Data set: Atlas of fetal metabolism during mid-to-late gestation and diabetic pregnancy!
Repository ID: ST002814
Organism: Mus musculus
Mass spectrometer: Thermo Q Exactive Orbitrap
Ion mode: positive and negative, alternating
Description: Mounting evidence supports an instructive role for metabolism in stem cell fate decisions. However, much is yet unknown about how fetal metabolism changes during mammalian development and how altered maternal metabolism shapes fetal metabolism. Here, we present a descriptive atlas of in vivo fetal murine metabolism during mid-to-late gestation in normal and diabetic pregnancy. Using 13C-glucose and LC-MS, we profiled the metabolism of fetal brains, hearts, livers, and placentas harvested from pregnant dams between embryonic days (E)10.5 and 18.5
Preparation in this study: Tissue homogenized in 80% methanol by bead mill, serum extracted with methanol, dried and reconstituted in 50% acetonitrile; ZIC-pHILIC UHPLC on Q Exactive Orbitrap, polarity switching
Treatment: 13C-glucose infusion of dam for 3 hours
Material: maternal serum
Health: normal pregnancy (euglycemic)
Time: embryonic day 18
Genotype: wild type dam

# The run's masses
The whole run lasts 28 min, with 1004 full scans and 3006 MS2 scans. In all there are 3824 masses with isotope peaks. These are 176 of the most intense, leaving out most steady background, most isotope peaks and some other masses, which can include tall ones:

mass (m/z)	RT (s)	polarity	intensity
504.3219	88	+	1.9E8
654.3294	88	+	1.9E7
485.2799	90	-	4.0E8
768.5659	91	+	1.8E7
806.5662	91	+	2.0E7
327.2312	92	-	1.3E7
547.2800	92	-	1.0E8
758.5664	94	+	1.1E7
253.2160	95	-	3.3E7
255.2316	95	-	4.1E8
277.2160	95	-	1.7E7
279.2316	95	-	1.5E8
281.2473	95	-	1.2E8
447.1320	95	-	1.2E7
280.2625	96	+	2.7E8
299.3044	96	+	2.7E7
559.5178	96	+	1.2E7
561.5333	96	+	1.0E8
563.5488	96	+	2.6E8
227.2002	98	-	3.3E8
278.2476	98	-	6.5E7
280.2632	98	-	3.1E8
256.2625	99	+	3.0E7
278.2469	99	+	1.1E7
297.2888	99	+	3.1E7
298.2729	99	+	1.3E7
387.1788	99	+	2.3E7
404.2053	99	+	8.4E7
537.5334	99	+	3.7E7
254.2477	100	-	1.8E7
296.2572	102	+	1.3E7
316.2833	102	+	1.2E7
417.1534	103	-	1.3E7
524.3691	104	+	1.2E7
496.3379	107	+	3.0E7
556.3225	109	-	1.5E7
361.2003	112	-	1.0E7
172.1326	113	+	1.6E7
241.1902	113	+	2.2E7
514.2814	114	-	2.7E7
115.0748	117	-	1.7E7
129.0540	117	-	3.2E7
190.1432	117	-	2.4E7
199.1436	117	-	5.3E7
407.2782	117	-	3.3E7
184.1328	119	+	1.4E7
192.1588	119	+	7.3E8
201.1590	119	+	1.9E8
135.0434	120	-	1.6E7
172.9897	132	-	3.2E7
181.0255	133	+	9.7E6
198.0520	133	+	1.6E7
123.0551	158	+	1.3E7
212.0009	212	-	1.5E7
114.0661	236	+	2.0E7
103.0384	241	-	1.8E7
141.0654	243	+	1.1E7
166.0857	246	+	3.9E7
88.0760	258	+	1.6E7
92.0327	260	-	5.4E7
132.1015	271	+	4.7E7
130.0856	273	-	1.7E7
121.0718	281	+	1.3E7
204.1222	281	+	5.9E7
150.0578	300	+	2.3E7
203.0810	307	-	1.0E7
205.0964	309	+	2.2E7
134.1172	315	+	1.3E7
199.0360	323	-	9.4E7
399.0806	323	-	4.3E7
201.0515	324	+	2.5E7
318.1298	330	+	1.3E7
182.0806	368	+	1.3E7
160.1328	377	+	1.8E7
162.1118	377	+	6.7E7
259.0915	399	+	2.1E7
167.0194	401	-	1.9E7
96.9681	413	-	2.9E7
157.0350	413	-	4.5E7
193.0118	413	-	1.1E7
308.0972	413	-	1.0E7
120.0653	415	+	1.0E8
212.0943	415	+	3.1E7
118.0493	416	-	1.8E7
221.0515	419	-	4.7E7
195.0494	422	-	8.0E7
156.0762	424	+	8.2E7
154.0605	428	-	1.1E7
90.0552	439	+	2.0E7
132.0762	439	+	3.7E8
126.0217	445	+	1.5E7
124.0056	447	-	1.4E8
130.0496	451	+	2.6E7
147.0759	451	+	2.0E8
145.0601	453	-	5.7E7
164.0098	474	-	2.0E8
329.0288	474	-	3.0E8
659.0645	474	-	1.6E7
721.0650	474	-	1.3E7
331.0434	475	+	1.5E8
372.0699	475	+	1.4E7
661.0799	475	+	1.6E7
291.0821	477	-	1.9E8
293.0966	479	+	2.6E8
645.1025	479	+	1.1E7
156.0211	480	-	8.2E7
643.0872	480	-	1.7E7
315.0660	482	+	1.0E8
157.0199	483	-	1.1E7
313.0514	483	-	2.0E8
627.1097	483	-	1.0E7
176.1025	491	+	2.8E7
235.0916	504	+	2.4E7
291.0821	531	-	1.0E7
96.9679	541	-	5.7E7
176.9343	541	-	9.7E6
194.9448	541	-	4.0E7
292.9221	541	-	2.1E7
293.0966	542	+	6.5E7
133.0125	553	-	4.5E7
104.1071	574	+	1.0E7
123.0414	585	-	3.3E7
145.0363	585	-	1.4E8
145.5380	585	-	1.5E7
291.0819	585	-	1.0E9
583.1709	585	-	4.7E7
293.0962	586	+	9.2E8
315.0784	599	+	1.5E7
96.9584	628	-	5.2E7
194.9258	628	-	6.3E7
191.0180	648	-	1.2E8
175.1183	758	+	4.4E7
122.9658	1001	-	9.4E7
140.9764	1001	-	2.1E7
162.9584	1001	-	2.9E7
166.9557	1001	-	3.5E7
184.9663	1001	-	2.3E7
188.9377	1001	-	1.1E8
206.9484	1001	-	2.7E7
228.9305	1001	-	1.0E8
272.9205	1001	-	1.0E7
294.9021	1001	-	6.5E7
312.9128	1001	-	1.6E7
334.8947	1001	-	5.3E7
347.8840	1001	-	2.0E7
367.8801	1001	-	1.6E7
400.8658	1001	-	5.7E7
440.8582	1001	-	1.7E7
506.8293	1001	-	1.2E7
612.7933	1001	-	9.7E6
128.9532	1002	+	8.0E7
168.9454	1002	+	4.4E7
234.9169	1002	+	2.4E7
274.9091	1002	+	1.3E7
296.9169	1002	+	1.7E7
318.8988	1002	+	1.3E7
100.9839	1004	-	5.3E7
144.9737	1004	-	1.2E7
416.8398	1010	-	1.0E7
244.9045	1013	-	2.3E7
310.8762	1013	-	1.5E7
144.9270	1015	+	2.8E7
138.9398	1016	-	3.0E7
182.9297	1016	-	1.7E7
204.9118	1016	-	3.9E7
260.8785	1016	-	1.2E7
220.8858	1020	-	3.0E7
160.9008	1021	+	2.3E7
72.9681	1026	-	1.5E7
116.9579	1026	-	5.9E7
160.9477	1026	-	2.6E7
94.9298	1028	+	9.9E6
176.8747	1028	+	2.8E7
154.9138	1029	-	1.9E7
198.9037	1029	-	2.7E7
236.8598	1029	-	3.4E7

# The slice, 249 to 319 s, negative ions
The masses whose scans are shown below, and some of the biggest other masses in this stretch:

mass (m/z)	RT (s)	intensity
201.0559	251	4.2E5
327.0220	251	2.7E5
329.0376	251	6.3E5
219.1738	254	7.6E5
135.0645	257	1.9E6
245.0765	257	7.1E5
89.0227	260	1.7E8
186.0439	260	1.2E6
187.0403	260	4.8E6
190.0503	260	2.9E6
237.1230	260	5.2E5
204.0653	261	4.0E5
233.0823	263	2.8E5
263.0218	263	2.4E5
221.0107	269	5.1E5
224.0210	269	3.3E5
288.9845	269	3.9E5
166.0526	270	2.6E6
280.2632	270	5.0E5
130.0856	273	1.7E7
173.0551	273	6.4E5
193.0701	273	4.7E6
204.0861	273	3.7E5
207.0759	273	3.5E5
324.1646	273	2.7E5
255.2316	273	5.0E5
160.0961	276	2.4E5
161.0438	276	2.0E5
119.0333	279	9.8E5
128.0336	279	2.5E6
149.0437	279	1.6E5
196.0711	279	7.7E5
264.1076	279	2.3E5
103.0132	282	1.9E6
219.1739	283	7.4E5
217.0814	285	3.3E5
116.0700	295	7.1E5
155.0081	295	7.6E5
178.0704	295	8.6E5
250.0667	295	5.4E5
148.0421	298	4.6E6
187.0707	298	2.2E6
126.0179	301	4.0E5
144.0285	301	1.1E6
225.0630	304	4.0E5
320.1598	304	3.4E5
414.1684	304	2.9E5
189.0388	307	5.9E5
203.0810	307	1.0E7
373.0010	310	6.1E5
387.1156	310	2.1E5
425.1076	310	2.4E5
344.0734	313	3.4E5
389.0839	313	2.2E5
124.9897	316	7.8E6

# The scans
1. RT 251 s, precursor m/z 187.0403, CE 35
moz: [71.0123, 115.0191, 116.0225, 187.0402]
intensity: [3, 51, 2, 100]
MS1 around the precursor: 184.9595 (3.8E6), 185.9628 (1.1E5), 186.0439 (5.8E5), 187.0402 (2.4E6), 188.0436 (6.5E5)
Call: Formula candidates: C11H7O3- 0.25.

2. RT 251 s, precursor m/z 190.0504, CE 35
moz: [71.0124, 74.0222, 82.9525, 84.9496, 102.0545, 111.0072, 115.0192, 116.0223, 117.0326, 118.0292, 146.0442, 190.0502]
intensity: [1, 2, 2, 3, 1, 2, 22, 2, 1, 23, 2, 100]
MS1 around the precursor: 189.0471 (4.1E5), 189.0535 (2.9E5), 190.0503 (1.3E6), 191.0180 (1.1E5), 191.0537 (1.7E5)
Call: Best ion formula, uncertain: C10H8NO3-.
Fragment ions:
m/z 190.0502 C10H8NO3- precursor
m/z 118.0292 C7H4NO- loss of C3H4O2

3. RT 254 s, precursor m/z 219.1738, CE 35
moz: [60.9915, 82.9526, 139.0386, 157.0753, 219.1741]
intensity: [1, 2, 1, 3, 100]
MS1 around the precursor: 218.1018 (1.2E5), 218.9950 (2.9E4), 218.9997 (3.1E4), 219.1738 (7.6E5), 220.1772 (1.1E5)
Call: Best ion formula, uncertain: C15H23O-.

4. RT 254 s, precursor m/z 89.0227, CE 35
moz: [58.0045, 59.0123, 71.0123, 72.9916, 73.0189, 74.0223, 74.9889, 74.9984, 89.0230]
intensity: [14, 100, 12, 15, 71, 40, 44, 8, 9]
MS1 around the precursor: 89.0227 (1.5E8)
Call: Losses from the precursor: H2O to 71.0123, CH2O to 59.0123.

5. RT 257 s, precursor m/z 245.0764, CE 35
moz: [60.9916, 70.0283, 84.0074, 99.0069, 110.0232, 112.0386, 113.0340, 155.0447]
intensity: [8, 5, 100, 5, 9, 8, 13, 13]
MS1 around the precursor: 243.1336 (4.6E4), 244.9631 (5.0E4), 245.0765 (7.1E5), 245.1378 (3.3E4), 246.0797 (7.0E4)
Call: The ion is C9H13N2O6-.

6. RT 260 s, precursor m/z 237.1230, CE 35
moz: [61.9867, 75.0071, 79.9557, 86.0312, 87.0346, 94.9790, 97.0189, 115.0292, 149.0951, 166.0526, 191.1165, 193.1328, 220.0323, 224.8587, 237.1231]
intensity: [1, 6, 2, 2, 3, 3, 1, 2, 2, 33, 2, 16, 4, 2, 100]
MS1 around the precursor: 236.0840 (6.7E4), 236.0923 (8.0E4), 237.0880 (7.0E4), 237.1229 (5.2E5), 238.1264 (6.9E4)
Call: Best ion formula, uncertain: C12H17N2O3-. This scan alone may not settle the call.

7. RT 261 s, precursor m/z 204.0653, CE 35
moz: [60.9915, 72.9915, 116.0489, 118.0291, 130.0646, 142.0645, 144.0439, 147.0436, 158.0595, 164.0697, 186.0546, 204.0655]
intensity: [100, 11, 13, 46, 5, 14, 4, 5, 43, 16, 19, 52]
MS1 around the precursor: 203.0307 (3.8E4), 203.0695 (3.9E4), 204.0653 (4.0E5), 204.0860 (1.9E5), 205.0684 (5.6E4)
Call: The ion is C11H10NO3-.

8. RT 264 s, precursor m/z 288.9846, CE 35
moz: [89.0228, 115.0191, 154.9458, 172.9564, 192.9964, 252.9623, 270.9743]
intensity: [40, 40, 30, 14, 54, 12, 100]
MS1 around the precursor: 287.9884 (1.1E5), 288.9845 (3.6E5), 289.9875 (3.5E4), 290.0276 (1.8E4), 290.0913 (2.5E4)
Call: Losses from the precursor: H2O to 270.9743. Formula candidates: C10H9O6S2- 0.17.

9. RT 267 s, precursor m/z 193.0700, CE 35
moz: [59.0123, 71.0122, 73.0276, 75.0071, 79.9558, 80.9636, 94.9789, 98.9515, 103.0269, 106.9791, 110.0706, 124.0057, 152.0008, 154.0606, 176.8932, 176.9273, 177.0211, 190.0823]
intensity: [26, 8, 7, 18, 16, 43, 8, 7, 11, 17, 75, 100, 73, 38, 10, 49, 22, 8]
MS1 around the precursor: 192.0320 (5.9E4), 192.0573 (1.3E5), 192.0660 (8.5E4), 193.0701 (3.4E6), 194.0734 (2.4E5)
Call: The ion is C7H13O6-. This scan alone may not settle the call. Much of the strong signal is not assigned to this ion.

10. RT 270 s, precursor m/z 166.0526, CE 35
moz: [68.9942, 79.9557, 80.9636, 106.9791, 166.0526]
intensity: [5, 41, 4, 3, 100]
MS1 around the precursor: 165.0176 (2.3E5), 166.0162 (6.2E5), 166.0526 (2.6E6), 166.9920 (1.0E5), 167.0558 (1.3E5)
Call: Reads as inorganic or metal-containing ion. This scan alone may not settle the call.

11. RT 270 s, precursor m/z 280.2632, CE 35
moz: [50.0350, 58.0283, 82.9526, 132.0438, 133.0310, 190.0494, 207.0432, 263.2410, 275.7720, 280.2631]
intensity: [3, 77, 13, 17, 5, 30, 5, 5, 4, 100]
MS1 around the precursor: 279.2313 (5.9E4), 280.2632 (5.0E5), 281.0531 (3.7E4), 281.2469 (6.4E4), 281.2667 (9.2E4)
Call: Best ion formula, uncertain: C18H34NO-. Much of the strong signal is not assigned to this ion.

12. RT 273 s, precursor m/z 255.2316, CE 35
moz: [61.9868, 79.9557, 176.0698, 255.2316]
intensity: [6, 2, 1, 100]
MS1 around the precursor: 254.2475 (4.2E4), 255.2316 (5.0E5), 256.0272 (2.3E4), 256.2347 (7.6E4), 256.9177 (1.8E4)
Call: Best ion formula, uncertain: C16H31O2-.

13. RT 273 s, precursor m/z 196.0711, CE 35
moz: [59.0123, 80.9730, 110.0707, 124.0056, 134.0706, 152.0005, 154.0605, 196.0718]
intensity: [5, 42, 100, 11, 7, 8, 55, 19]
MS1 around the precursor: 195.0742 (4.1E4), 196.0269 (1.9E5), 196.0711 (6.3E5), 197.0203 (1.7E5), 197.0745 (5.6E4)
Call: Tentatively N-Acetylhistidine, CC(=O)NC(Cc1cnc[nH]1)C(=O)O (C8H11N3O3, [M-H]-).

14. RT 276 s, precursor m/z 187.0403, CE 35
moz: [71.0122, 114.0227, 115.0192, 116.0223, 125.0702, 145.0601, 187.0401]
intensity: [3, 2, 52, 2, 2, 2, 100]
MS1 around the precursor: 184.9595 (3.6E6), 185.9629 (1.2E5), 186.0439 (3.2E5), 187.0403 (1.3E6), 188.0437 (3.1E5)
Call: Formula candidates: C11H7O3- 0.37.

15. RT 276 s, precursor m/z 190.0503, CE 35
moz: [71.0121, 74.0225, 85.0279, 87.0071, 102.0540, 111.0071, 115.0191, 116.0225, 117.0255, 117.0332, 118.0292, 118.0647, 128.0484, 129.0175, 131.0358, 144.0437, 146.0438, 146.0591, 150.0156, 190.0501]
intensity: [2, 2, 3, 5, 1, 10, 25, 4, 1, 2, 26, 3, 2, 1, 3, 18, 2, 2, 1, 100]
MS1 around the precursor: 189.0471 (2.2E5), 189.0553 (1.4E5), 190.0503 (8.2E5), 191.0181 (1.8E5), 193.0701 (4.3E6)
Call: Best ion formula, uncertain: C10H8NO3-.
Fragment ions:
m/z 190.0501 C10H8NO3- precursor
m/z 118.0292 C7H4NO- loss of C3H4O2

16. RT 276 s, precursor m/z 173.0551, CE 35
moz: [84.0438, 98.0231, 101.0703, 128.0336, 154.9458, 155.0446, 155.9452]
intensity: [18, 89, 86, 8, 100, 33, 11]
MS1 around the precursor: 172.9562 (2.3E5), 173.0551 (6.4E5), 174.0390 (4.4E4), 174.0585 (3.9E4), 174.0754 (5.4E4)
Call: Losses from the precursor: H2O to 155.0446, C2H5NO2 to 98.0231.

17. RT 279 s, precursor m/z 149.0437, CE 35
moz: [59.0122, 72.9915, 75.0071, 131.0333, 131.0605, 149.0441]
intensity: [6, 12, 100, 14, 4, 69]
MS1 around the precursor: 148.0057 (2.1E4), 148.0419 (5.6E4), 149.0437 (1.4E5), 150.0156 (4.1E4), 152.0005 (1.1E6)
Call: Best ion formula, uncertain: C5H9O5-. This scan alone may not settle the call. Much of the strong signal is not assigned to this ion.

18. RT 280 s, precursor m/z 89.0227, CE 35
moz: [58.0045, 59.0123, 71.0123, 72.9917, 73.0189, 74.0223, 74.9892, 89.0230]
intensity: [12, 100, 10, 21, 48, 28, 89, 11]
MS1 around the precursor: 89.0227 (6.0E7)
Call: Losses from the precursor: H2O to 71.0123, CH2O to 59.0123.

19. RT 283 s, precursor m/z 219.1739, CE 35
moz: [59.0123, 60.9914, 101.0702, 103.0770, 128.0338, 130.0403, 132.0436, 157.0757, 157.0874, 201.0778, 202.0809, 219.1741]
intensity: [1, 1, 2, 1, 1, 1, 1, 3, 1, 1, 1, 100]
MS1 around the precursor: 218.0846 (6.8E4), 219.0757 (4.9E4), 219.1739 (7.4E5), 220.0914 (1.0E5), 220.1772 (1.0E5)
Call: Best ion formula, uncertain: C15H23O-. This scan alone may not settle the call.

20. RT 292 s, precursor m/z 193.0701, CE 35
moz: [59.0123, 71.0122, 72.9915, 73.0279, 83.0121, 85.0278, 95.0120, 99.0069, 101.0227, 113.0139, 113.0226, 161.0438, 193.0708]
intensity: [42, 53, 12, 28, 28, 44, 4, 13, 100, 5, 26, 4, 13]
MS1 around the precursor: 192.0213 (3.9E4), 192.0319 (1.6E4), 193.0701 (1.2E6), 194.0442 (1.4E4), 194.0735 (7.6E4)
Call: Best ion formula, uncertain: C7H13O6-. The call may need more than this one scan. Much of the strong signal is not assigned to this ion.

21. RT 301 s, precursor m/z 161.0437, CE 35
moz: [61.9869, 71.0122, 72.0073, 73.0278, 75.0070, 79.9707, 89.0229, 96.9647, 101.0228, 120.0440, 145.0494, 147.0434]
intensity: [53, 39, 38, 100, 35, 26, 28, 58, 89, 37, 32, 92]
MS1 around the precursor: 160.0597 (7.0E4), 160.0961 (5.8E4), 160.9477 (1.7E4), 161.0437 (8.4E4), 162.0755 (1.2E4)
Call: Best ion formula, uncertain: C6H9O5-. This scan alone may not settle the call. Much of the strong signal is not assigned to this ion.

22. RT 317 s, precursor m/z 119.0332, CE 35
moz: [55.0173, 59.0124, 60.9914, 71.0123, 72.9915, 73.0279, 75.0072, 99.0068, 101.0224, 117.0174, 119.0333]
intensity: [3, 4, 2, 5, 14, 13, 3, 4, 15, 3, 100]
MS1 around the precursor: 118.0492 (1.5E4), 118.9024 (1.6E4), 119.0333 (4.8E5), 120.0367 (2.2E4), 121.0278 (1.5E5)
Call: Losses from the precursor: H2O to 101.0224, CH2O2 to 73.0279, C2H6O to 72.9915, C2H4O2 to 59.0124.

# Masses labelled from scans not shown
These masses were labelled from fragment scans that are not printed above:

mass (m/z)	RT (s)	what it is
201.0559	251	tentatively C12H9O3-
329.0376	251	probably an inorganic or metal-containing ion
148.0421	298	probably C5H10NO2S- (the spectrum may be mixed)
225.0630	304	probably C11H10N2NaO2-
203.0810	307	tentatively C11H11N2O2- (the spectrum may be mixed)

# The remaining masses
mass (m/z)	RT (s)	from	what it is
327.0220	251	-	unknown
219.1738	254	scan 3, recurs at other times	tentatively C15H23O- (perhaps background, or a peak's tail)
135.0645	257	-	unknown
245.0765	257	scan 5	probably C9H13N2O6-
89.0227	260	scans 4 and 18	unknown
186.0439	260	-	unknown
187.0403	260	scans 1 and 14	unknown
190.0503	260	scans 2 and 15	tentatively C10H8NO3-
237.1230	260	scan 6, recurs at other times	tentatively C12H17N2O3- (perhaps background, or a peak's tail)
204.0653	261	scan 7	probably C11H10NO3-
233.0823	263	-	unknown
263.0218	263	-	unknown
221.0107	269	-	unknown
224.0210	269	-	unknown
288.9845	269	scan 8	unknown
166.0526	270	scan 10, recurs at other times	probably an inorganic or metal-containing ion (perhaps background, or a peak's tail)
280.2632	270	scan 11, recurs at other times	tentatively C18H34NO- (the spectrum may be mixed) (perhaps background, or a peak's tail)
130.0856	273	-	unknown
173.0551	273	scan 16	unknown
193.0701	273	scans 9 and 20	probably C7H13O6- (the spectrum may be mixed)
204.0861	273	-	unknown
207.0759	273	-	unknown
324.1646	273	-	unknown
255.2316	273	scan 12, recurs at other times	tentatively C16H31O2- (perhaps background, or a peak's tail)
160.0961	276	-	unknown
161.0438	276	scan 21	tentatively C6H9O5- (the spectrum may be mixed)
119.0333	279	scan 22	unknown
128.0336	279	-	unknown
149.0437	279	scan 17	tentatively C5H9O5- (the spectrum may be mixed)
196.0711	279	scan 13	tentatively N-Acetylhistidine, C8H11N3O3 [M-H]-
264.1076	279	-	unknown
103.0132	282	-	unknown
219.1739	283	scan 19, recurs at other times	tentatively C15H23O- (perhaps background, or a peak's tail)
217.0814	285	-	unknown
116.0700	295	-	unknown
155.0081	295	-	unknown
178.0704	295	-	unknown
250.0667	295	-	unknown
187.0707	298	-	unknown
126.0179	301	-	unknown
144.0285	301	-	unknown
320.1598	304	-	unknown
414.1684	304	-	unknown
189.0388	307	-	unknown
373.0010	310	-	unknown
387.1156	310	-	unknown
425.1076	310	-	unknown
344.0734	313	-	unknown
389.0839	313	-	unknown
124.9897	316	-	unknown